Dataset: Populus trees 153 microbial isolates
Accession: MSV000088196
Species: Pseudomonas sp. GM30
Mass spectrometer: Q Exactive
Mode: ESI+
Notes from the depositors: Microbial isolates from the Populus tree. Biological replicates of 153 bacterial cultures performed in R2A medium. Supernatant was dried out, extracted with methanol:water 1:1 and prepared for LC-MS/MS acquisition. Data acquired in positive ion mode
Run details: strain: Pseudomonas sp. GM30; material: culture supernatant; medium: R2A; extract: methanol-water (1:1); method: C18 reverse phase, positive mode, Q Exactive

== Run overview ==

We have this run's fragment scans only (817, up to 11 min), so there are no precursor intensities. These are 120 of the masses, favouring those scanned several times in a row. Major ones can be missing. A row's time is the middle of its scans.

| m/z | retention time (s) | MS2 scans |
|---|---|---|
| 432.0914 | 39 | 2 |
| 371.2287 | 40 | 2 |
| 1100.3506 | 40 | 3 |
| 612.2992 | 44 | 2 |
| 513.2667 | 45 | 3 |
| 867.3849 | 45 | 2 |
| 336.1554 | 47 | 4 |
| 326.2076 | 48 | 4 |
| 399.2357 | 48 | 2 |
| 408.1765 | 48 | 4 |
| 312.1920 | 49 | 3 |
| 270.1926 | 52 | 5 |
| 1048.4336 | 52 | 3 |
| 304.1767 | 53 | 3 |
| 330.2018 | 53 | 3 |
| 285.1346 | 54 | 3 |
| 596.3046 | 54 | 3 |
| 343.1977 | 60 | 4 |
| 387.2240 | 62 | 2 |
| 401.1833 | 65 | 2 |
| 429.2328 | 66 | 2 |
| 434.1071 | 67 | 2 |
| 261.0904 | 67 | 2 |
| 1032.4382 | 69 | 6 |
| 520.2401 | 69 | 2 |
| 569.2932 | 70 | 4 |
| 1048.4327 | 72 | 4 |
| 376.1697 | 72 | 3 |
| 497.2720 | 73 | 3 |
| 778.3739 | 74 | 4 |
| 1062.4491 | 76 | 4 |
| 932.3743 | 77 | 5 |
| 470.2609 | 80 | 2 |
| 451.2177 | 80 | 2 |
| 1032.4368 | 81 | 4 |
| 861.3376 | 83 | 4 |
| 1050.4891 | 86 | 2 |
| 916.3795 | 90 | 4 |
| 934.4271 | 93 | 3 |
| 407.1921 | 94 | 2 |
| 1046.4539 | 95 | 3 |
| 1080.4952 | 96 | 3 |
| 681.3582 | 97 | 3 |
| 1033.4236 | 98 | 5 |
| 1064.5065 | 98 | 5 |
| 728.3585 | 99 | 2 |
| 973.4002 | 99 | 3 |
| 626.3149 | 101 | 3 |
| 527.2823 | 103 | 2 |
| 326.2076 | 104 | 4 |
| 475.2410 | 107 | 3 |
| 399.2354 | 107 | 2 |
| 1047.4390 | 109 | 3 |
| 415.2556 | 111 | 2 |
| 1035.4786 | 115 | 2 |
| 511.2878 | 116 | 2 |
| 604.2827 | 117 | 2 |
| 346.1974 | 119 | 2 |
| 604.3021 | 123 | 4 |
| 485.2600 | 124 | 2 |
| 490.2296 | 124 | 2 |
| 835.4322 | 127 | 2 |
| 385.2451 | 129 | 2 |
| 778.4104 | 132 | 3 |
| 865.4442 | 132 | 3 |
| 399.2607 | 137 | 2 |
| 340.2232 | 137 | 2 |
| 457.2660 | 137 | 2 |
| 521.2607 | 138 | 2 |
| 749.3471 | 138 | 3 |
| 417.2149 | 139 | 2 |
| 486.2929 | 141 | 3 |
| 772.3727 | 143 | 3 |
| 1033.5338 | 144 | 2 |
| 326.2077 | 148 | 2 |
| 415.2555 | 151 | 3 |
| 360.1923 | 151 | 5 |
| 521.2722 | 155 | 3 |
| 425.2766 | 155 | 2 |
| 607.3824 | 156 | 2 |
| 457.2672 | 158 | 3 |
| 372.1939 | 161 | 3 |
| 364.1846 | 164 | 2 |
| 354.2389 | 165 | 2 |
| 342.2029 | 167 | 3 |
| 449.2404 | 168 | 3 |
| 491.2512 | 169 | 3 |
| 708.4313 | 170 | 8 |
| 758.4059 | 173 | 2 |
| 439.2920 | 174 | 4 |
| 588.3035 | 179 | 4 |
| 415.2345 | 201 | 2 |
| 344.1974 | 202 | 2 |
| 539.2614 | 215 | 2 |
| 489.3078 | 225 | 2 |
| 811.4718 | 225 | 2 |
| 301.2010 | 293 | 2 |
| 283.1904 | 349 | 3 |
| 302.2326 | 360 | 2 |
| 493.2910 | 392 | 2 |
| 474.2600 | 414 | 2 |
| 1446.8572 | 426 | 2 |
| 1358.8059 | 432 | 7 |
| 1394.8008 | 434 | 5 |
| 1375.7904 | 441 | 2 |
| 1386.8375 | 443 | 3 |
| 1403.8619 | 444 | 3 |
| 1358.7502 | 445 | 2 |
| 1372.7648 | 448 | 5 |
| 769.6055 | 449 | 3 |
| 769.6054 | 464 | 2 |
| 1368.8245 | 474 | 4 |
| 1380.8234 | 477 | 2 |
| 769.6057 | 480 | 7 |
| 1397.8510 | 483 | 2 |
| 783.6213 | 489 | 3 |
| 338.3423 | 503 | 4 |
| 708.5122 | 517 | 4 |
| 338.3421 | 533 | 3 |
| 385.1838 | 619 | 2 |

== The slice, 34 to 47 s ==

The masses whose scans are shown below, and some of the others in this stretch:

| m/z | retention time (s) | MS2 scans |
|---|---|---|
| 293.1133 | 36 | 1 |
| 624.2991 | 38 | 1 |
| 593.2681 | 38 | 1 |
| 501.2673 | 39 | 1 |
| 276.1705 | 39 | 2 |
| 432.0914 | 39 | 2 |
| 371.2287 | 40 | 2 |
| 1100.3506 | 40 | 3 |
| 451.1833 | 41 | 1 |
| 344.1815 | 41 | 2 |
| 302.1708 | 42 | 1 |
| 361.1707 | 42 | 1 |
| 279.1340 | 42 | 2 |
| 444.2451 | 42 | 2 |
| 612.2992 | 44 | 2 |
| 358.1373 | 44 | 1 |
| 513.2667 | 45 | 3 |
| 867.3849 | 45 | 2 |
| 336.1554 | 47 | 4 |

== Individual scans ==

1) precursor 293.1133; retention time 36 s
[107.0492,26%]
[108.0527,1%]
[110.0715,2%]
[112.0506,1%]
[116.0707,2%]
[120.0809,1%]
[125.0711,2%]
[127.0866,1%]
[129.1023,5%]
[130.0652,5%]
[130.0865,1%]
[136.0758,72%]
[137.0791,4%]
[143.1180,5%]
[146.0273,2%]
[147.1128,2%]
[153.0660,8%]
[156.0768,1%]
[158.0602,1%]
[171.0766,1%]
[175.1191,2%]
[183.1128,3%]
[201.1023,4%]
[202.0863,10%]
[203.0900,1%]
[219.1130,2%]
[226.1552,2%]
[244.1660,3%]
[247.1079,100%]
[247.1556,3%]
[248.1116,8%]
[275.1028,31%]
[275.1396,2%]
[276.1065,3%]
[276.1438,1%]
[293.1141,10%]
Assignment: Ion C14H17N2O5+, likely [M+H]+ of C14H16N2O5; structure open. Estimated probability 0.99. Likely class: Carboxylic acids and derivatives.
Assigned peaks:
  293.1141 = C14H17N2O5+ precursor
  275.1028 = C14H15N2O4+ (loss of H2O)
  247.1079 = C13H15N2O3+ (loss of CH2O2)
  202.0863 = C12H12NO2+ (loss of C2H5NO3)
  153.0660 = C7H9N2O2+
  136.0758 = C8H10NO+
  130.0652 = C9H8N+
  129.1023 = C6H13N2O+
  107.0492 = C7H7O+
Structure candidates for C14H16N2O5 [M+H]+, most likely first:
  O=C(O)CCC1NC(=O)C(Cc2ccc(O)cc2)NC1=O (in silico), p=17%
  other, p=83%

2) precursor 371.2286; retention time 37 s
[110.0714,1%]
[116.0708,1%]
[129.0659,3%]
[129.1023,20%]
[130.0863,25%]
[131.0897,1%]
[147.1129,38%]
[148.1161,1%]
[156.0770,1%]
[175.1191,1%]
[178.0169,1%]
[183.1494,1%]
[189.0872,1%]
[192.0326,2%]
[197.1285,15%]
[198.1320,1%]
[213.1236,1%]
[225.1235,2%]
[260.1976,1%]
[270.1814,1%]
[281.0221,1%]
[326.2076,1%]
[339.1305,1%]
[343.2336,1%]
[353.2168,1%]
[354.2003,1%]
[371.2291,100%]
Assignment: Ion C17H31N4O5+, likely [M+H]+ of C17H30N4O5; structure open. Estimated probability 0.97. Likely class: Polypeptides.
Assigned peaks:
  371.2291 = C17H31N4O5+ precursor
  225.1235 = C11H17N2O3+
  197.1285 = C10H17N2O2+
  147.1129 = C6H15N2O2+
  130.0863 = C6H12NO2+
  129.1023 = C6H13N2O+
  129.0659 = C5H9N2O2+
Structure candidates for C17H30N4O5 [M+H]+, most likely first:
  Pyroglutamylisoleucyllysine, CCC(C)C(NC(=O)C1CCC(=O)N1)C(=O)NC(CCCCN)C(=O)O, p=24%
  PyroGlu-Leu-Lys, CC(C)CC(NC(=O)C1CCC(=O)N1)C(=O)NC(CCCCN)C(=O)O, p=18%
  other, p=58%

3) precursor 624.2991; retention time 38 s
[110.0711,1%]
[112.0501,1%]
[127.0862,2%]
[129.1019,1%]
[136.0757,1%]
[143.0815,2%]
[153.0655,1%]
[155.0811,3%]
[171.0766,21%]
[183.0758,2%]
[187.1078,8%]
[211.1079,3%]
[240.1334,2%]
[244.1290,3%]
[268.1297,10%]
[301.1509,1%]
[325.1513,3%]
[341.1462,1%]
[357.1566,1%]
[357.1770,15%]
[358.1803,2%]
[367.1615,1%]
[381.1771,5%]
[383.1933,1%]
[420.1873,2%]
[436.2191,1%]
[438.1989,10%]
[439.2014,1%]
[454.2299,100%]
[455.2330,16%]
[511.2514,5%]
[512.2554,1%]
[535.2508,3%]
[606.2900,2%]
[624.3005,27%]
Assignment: Ion formula probably C27H42N7O10+. This spectrum alone may not be enough to confirm it. Estimated probability 0.55.
Assigned peaks:
  624.3005 = C27H42N7O10+ precursor
  511.2514 = C22H35N6O8+
  454.2299 = C20H32N5O7+
  438.1989 = C19H28N5O7+
  268.1297 = C12H18N3O4+
  187.1078 = C8H15N2O3+
  171.0766 = C7H11N2O3+

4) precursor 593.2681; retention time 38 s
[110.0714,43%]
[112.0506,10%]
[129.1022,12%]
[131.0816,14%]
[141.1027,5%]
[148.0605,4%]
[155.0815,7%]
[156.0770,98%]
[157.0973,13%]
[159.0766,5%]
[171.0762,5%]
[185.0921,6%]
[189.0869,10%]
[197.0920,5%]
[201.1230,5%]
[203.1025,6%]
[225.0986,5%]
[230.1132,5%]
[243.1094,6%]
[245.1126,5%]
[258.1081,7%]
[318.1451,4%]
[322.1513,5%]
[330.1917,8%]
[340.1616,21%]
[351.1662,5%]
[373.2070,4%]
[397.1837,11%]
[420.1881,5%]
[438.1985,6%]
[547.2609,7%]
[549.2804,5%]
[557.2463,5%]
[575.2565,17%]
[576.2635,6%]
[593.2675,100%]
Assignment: Ion C25H37N8O9+, likely [M+H]+ of C25H36N8O9; structure open. Estimated probability 0.93. Likely class: Polypeptides.
Assigned peaks:
  593.2675 = C25H37N8O9+ precursor
  575.2565 = C25H35N8O8+ (loss of H2O)
  557.2463 = C25H33N8O7+ (loss of 2 H2O)
  549.2804 = C24H37N8O7+ (loss of CO2)
  547.2609 = C24H35N8O7+ (loss of CH2O2)
  438.1985 = C19H28N5O7+
  420.1881 = C19H26N5O6+
  397.1837 = C16H25N6O6+
  322.1513 = C14H20N5O4+
  318.1451 = C16H20N3O4+
  258.1081 = C10H16N3O5+
  245.1126 = C10H17N2O5+
  230.1132 = C9H16N3O4+
  225.0986 = C9H13N4O3+
  203.1025 = C8H15N2O4+
  201.1230 = C9H17N2O3+
  197.0920 = C9H13N2O3+
  189.0869 = C7H13N2O4+
  185.0921 = C8H13N2O3+
  171.0762 = C7H11N2O3+
  159.0766 = C6H11N2O3+
  157.0973 = C7H13N2O2+
  156.0770 = C6H10N3O2+
  155.0815 = C7H11N2O2+
  148.0605 = C5H10NO4+
  141.1027 = C7H13N2O+
  131.0816 = C5H11N2O2+
  129.1022 = C6H13N2O+
  112.0506 = C4H6N3O+
  110.0714 = C5H8N3+

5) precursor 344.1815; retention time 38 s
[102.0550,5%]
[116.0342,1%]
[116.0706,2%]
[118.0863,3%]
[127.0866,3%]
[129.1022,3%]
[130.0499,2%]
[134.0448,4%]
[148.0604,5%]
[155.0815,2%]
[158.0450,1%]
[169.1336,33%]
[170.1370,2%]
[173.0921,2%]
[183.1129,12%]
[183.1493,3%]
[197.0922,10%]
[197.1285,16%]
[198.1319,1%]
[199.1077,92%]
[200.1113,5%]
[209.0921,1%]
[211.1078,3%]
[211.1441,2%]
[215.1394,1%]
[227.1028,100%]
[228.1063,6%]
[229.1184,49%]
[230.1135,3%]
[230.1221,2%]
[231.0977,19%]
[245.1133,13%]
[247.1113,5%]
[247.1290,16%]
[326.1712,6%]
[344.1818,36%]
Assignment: Ion C15H26N3O6+, likely [M+H]+ of C15H25N3O6; structure open. Estimated probability 1.00. Likely class: Carboxylic acids and derivatives.
Assigned peaks:
  344.1818 = C15H26N3O6+ precursor
  326.1712 = C15H24N3O5+ (loss of H2O)
  247.1290 = C10H19N2O5+ (loss of C5H7NO)
  245.1133 = C10H17N2O5+ (loss of C5H9NO)
  231.0977 = C9H15N2O5+
  229.1184 = C10H17N2O4+
  227.1028 = C10H15N2O4+
  199.1077 = C9H15N2O3+
  197.1285 = C10H17N2O2+
  197.0922 = C9H13N2O3+
  183.1129 = C9H15N2O2+
  169.1336 = C9H17N2O+
  148.0604 = C5H10NO4+
  134.0448 = C4H8NO4+
  102.0550 = C4H8NO2+
Structure candidates for C15H25N3O6 [M+H]+, most likely first:
  Pro-Glu-Val, CC(C)C(NC(=O)C(CCC(=O)O)NC(=O)C1CCCN1)C(=O)O, p=43%
  other, p=57%

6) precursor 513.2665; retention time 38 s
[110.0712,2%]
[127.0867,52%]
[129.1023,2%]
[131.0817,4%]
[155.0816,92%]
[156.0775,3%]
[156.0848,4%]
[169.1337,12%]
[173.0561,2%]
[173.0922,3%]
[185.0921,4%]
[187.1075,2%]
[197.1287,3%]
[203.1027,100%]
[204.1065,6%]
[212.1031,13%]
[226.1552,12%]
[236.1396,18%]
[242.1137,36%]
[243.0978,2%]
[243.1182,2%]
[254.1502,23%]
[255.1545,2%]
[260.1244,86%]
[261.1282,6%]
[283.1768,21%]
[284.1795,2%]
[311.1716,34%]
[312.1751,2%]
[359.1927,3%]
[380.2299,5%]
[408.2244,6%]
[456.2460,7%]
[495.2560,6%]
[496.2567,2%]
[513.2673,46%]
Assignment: [M+H]+ of C22H36N6O8; probably CC(C)C(NC(=O)C1CCCN1C(=O)CN)C(=O)NCC(=O)N1CCCC1C(=O)NC(CO)C(=O)O or a near isomer. Estimated probability 0.71. Likely class: Polypeptides.
Assigned peaks:
  513.2673 = C22H37N6O8+ precursor
  495.2560 = C22H35N6O7+ (loss of H2O)
  456.2460 = C20H34N5O7+ (loss of C2H3NO)
  408.2244 = C19H30N5O5+
  380.2299 = C18H30N5O4+
  311.1716 = C14H23N4O4+
  283.1768 = C13H23N4O3+
  260.1244 = C10H18N3O5+
  254.1502 = C12H20N3O3+
  242.1137 = C10H16N3O4+
  236.1396 = C12H18N3O2+
  226.1552 = C11H20N3O2+
  212.1031 = C9H14N3O3+
  203.1027 = C8H15N2O4+
  185.0921 = C8H13N2O3+
  169.1337 = C9H17N2O+
  155.0816 = C7H11N2O2+
  127.0867 = C6H11N2O+

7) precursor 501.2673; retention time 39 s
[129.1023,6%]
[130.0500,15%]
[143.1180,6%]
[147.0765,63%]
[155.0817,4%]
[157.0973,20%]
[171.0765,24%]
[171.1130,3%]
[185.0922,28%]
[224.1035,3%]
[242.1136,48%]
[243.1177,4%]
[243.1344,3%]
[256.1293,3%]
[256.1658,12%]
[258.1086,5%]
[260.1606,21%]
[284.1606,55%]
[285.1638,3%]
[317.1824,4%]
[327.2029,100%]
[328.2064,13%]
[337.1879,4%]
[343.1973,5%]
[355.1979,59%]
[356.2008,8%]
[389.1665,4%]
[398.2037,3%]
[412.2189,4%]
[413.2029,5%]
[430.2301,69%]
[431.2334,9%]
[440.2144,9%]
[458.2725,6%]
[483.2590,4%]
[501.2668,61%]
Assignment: Ion C21H37N6O8+, likely [M+H]+ of C21H36N6O8; structure open. Estimated probability 0.99.
Assigned peaks:
  501.2668 = C21H37N6O8+ precursor
  440.2144 = C19H30N5O7+ (loss of C2H7NO)
  430.2301 = C18H32N5O7+ (loss of C3H5NO)
  413.2029 = C18H29N4O7+ (loss of C3H8N2O)
  355.1979 = C16H27N4O5+
  343.1973 = C15H27N4O5+
  284.1606 = C13H22N3O4+
  260.1606 = C11H22N3O4+
  258.1086 = C10H16N3O5+
  256.1658 = C12H22N3O3+
  242.1136 = C10H16N3O4+
  185.0922 = C8H13N2O3+
  171.0765 = C7H11N2O3+
  157.0973 = C7H13N2O2+
  147.0765 = C5H11N2O3+
  143.1180 = C7H15N2O+
  130.0500 = C5H8NO3+
  129.1023 = C6H13N2O+

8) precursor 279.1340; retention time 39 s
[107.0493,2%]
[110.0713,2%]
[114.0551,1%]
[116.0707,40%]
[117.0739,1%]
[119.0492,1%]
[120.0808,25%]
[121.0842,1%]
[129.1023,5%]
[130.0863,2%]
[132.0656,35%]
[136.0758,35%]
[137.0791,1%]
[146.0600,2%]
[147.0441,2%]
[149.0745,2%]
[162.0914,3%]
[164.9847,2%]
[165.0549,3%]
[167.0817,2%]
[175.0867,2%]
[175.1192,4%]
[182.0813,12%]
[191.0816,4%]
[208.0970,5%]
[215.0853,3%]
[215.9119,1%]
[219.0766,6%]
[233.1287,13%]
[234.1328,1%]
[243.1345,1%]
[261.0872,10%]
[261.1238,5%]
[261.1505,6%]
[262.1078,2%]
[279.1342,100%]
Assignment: Ion C14H19N2O4+, likely [M+H]+ of C14H18N2O4; structure open. Estimated probability 0.97. Likely class: Carboxylic acids and derivatives.
Assigned peaks:
  279.1342 = C14H19N2O4+ precursor
  262.1078 = C14H16NO4+ (loss of NH3)
  261.1238 = C14H17N2O3+ (loss of H2O)
  233.1287 = C13H17N2O2+ (loss of CH2O2)
  219.0766 = C11H11N2O3+ (loss of C3H8O)
  208.0970 = C11H14NO3+ (loss of C3H5NO)
  191.0816 = C10H11N2O2+ (loss of C4H8O2)
  182.0813 = C9H12NO3+ (loss of C5H7NO)
  175.0867 = C10H11N2O+
  167.0817 = C8H11N2O2+
  165.0549 = C9H9O3+
  162.0914 = C10H12NO+
  147.0441 = C9H7O2+
  146.0600 = C9H8NO+
  136.0758 = C8H10NO+
  132.0656 = C5H10NO3+
  129.1023 = C6H13N2O+
  120.0808 = C8H10N+
  116.0707 = C5H10NO2+
  107.0493 = C7H7O+
Structure candidates for C14H18N2O4 [M+H]+, most likely first:
  tyrosyl-proline, NC(Cc1ccc(O)cc1)C(=O)N1CCCC1C(=O)O, p=13%
  NC(Cc1ccccc1)C(=O)N1CC(O)CC1C(=O)O, p=11%
  other, p=76%

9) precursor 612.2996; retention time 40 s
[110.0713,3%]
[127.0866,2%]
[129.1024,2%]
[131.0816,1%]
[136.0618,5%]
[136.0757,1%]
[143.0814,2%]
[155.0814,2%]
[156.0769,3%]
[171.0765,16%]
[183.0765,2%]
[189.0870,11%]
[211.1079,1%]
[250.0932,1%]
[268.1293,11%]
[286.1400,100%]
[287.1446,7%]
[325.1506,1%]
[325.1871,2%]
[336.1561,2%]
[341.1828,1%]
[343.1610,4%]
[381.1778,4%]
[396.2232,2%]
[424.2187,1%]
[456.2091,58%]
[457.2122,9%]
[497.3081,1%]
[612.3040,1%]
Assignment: Low-mass fragments fit 171.0765 C7H11N2O3+, 136.0618 C5H6N5+.

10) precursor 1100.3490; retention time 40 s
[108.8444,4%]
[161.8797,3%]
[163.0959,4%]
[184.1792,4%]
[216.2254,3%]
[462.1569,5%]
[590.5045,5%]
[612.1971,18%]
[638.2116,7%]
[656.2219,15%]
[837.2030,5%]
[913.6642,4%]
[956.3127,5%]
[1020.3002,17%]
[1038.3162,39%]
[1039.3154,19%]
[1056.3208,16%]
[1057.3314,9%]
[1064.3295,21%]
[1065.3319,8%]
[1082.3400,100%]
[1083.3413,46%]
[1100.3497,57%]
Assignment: Mass differences fit H2O to 1082.3400, 2 H2O to 1064.3295.

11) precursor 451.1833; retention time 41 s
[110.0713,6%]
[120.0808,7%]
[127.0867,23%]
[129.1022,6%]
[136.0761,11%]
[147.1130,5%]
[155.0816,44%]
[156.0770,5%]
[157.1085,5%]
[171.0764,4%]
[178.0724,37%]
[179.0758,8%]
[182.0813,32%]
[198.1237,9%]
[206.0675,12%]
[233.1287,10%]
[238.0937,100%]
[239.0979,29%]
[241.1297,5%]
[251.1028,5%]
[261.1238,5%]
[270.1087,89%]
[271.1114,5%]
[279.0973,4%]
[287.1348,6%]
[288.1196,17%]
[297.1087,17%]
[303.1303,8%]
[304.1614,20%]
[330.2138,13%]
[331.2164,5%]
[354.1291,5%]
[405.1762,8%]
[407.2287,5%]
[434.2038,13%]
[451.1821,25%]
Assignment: Ion C20H27N4O8+, likely [M+H]+ of C20H26N4O8; structure open. Estimated probability 0.99. Likely class: Polypeptides.
Assigned peaks:
  451.1821 = C20H27N4O8+ precursor
  405.1762 = C19H25N4O6+ (loss of CH2O2)
  354.1291 = C15H20N3O7+ (loss of C5H7NO)
  303.1303 = C11H19N4O6+
  297.1087 = C13H17N2O6+
  288.1196 = C11H18N3O6+
  287.1348 = C11H19N4O5+
  279.0973 = C13H15N2O5+
  270.1087 = C11H16N3O5+
  261.1238 = C14H17N2O3+
  251.1028 = C12H15N2O4+
  241.1297 = C10H17N4O3+
  233.1287 = C13H17N2O2+
  198.1237 = C9H16N3O2+
  182.0813 = C9H12NO3+
  171.0764 = C7H11N2O3+
  157.1085 = C6H13N4O+
  156.0770 = C6H10N3O2+
  155.0816 = C7H11N2O2+
  147.1130 = C6H15N2O2+
  136.0761 = C8H10NO+
  129.1022 = C6H13N2O+
  127.0867 = C6H11N2O+
  120.0808 = C8H10N+
  110.0713 = C5H8N3+
Structure candidates for C20H26N4O8 [M+H]+, most likely first:
  O=C(O)CC(NC(=O)CNC(=O)C1CCCN1)C(=O)NC(Cc1ccc(O)cc1)C(=O)O (in silico), p=10%
  other, p=90%

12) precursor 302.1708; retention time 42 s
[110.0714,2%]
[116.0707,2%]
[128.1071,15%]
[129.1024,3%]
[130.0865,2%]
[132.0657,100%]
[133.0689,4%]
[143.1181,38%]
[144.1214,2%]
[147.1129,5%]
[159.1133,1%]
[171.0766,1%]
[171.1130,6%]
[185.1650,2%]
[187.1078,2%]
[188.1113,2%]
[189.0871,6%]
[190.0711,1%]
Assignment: Ion C13H24N3O5+, likely [M+H]+ of C13H23N3O5; structure open. Estimated probability 0.99. Likely class: Carboxylic acids and derivatives.
Assigned peaks:
  189.0871 = C7H13N2O4+
  171.1130 = C8H15N2O2+
  147.1129 = C6H15N2O2+
  143.1181 = C7H15N2O+
  132.0657 = C5H10NO3+
  128.1071 = C7H14NO+
Structure candidates for C13H23N3O5 [M+H]+, most likely first:
  CC(C)CC(NC(=O)CN)C(=O)N1CC(O)CC1C(=O)O, p=10%
  CCC(C)C(NC(=O)CN)C(=O)N1CC(O)CC1C(=O)O (in silico), p=5%
  other, p=85%

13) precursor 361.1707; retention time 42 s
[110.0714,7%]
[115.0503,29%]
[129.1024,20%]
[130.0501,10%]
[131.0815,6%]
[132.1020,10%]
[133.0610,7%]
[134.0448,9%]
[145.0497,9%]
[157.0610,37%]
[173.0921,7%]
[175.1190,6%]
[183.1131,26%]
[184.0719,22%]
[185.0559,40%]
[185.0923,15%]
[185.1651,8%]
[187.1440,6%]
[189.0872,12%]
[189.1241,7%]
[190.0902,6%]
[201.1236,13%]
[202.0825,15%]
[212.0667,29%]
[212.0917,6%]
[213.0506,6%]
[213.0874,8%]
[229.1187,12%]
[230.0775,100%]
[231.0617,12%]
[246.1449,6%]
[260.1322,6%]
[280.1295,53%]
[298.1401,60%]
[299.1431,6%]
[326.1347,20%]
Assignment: Ion C14H25N4O7+, likely [M+H]+ of C14H24N4O7; structure open. Estimated probability 0.98.
Assigned peaks:
  326.1347 = C14H20N3O6+ (loss of H2O + NH3)
  298.1401 = C13H20N3O5+ (loss of CH5NO2)
  280.1295 = C13H18N3O4+
  246.1449 = C10H20N3O4+
  231.0617 = C8H11N2O6+
  230.0775 = C8H12N3O5+
  229.1187 = C10H17N2O4+
  213.0874 = C9H13N2O4+
  213.0506 = C8H9N2O5+
  212.0917 = C10H14NO4+
  212.0667 = C8H10N3O4+
  202.0825 = C7H12N3O4+
  201.1236 = C9H17N2O3+
  189.1241 = C8H17N2O3+
  189.0872 = C7H13N2O4+
  187.1440 = C9H19N2O2+
  185.1651 = C10H21N2O+
  185.0923 = C8H13N2O3+
  185.0559 = C7H9N2O4+
  184.0719 = C7H10N3O3+
  183.1131 = C9H15N2O2+
  175.1190 = C6H15N4O2+
  173.0921 = C7H13N2O3+
  157.0610 = C6H9N2O3+
  145.0497 = C6H9O4+
  134.0448 = C4H8NO4+
  133.0610 = C4H9N2O3+
  132.1020 = C6H14NO2+
  131.0815 = C5H11N2O2+
  130.0501 = C5H8NO3+
  129.1024 = C6H13N2O+
  115.0503 = C4H7N2O2+
  110.0714 = C5H8N3+

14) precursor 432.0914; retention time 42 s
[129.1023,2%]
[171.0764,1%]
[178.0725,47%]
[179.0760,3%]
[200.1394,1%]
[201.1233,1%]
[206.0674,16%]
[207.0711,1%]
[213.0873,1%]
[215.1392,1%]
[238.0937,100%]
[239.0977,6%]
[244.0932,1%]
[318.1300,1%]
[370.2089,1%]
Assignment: Ion formula probably C14H19N5O9P+. Estimated probability 0.64.
Assigned peaks:
  238.0937 = C9H12N5O3+
  206.0674 = C8H8N5O2+
  178.0725 = C7H8N5O+
Structure candidates for C14H18N5O9P [M+H]+, most likely first:
  COC(=O)C(C)Nc1nc2c(ncn2C2OC3COP(=O)(O)OC3C2O)c(=O)[nH]1 (in silico), p=12%
  other, p=88%

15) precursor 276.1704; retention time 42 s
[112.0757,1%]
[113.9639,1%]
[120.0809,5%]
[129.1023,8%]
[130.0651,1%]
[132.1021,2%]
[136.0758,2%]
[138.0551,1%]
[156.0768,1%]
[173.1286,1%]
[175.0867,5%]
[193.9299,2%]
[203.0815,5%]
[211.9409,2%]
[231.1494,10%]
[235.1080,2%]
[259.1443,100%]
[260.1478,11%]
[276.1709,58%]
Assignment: Ion C15H22N3O2+, likely [M+H]+ of C15H21N3O2; structure open. Estimated probability 0.72. Likely class: Carboxylic acids and derivatives.
Assigned peaks:
  276.1709 = C15H22N3O2+ precursor
  259.1443 = C15H19N2O2+ (loss of NH3)
  231.1494 = C14H19N2O+ (loss of CH3NO)
  203.0815 = C11H11N2O2+ (loss of C4H11N)
  175.0867 = C10H11N2O+
  129.1023 = C6H13N2O+
  120.0809 = C8H10N+
Structure candidates for C15H21N3O2 [M+H]+, most likely first:
  3-(4-aminobutyl)-6-benzylpiperazine-2,5-dione, NCCCCC1NC(=O)C(Cc2ccccc2)NC1=O, p=39%
  other, p=61%

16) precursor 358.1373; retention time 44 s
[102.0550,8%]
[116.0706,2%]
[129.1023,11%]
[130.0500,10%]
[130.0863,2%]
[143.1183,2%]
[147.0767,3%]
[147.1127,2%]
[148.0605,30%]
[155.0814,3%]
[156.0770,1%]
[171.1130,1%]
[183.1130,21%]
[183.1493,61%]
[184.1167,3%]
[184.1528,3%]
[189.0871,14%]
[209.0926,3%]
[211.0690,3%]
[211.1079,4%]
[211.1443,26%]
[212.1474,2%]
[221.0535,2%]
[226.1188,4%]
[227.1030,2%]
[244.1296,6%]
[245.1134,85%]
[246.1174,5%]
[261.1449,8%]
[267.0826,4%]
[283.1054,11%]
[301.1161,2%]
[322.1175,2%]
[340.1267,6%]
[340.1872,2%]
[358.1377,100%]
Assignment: Ion C16H21N3NaO5+, likely [M+Na]+ of C16H21N3O5; structure open. This ion alone may not settle the call. Estimated probability 0.85.
Assigned peaks:
  358.1377 = C16H21N3NaO5+ precursor
  340.1267 = C16H19N3NaO4+ (loss of H2O)
  283.1054 = C14H16N2NaO3+ (loss of C2H5NO2)
  245.1134 = C10H17N2O5+
  244.1296 = C10H18N3O4+
  226.1188 = C10H16N3O3+
  211.1443 = C11H19N2O2+
  211.1079 = C10H15N2O3+
  189.0871 = C7H13N2O4+
  183.1493 = C10H19N2O+
  183.1130 = C9H15N2O2+
  148.0605 = C5H10NO4+
  130.0500 = C5H8NO3+
  129.1023 = C6H13N2O+
  102.0550 = C4H8NO2+

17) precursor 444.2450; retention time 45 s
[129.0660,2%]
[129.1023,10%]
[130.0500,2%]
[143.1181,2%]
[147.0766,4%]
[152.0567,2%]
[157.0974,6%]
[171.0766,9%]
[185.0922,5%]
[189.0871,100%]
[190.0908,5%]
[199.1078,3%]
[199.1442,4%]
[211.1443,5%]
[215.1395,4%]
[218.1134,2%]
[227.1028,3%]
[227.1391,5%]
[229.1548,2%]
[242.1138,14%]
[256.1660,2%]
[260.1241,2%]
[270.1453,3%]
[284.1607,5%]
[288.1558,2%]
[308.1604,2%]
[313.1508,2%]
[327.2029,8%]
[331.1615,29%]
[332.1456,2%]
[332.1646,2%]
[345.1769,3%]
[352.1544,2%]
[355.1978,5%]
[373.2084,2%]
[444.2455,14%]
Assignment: Ion formula probably C19H34N5O7+. Estimated probability 0.80.
Assigned peaks:
  444.2455 = C19H34N5O7+ precursor
  355.1978 = C16H27N4O5+ (loss of C3H7NO2)
  331.1615 = C13H23N4O6+
  327.2029 = C15H27N4O4+
  284.1607 = C13H22N3O4+
  242.1138 = C10H16N3O4+
  227.1391 = C11H19N2O3+
  215.1395 = C10H19N2O3+
  211.1443 = C11H19N2O2+
  199.1442 = C10H19N2O2+
  189.0871 = C7H13N2O4+
  185.0922 = C8H13N2O3+
  171.0766 = C7H11N2O3+
  157.0974 = C7H13N2O2+
  147.0766 = C5H11N2O3+
  129.1023 = C6H13N2O+

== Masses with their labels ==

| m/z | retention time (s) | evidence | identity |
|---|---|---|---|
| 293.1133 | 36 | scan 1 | probably C14H16N2O5 [M+H]+ |
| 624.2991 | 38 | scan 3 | tentatively C27H42N7O10+ |
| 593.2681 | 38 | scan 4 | probably C25H36N8O9 [M+H]+ |
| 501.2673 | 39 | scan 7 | probably C21H36N6O8 [M+H]+ |
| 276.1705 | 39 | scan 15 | probably C15H21N3O2 [M+H]+ |
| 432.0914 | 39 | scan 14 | tentatively C14H19N5O9P+ |
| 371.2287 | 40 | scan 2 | probably C17H30N4O5 [M+H]+ |
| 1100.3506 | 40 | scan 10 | not assigned |
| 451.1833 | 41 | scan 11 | probably C20H26N4O8 [M+H]+ |
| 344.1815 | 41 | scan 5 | probably C15H25N3O6 [M+H]+ |
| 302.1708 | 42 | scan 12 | probably C13H23N3O5 [M+H]+ |
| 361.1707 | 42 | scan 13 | probably C14H24N4O7 [M+H]+ |
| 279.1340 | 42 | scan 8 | probably C14H18N2O4 [M+H]+ |
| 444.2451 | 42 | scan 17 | tentatively C19H34N5O7+ |
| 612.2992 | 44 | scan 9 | not assigned |
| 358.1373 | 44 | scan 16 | probably C16H21N3O5 [M+Na]+ |
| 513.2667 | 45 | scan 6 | likely CC(C)C(NC(=O)C1CCCN1C(=O)CN)C(=O)NCC(=O)N1CCCC1C(=O)NC(CO)C(=O)O or an isomer, C22H36N6O8 [M+H]+ |
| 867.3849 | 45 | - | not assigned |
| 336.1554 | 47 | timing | probably [M+H]+ of the molecule that gives 358.1373 (C16H21N3O5) |

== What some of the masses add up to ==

- At 44 s, 2 masses probably come from one molecule, C16H21N3O5: 358.1373 [M+Na]+ and 336.1554 [M+H]+.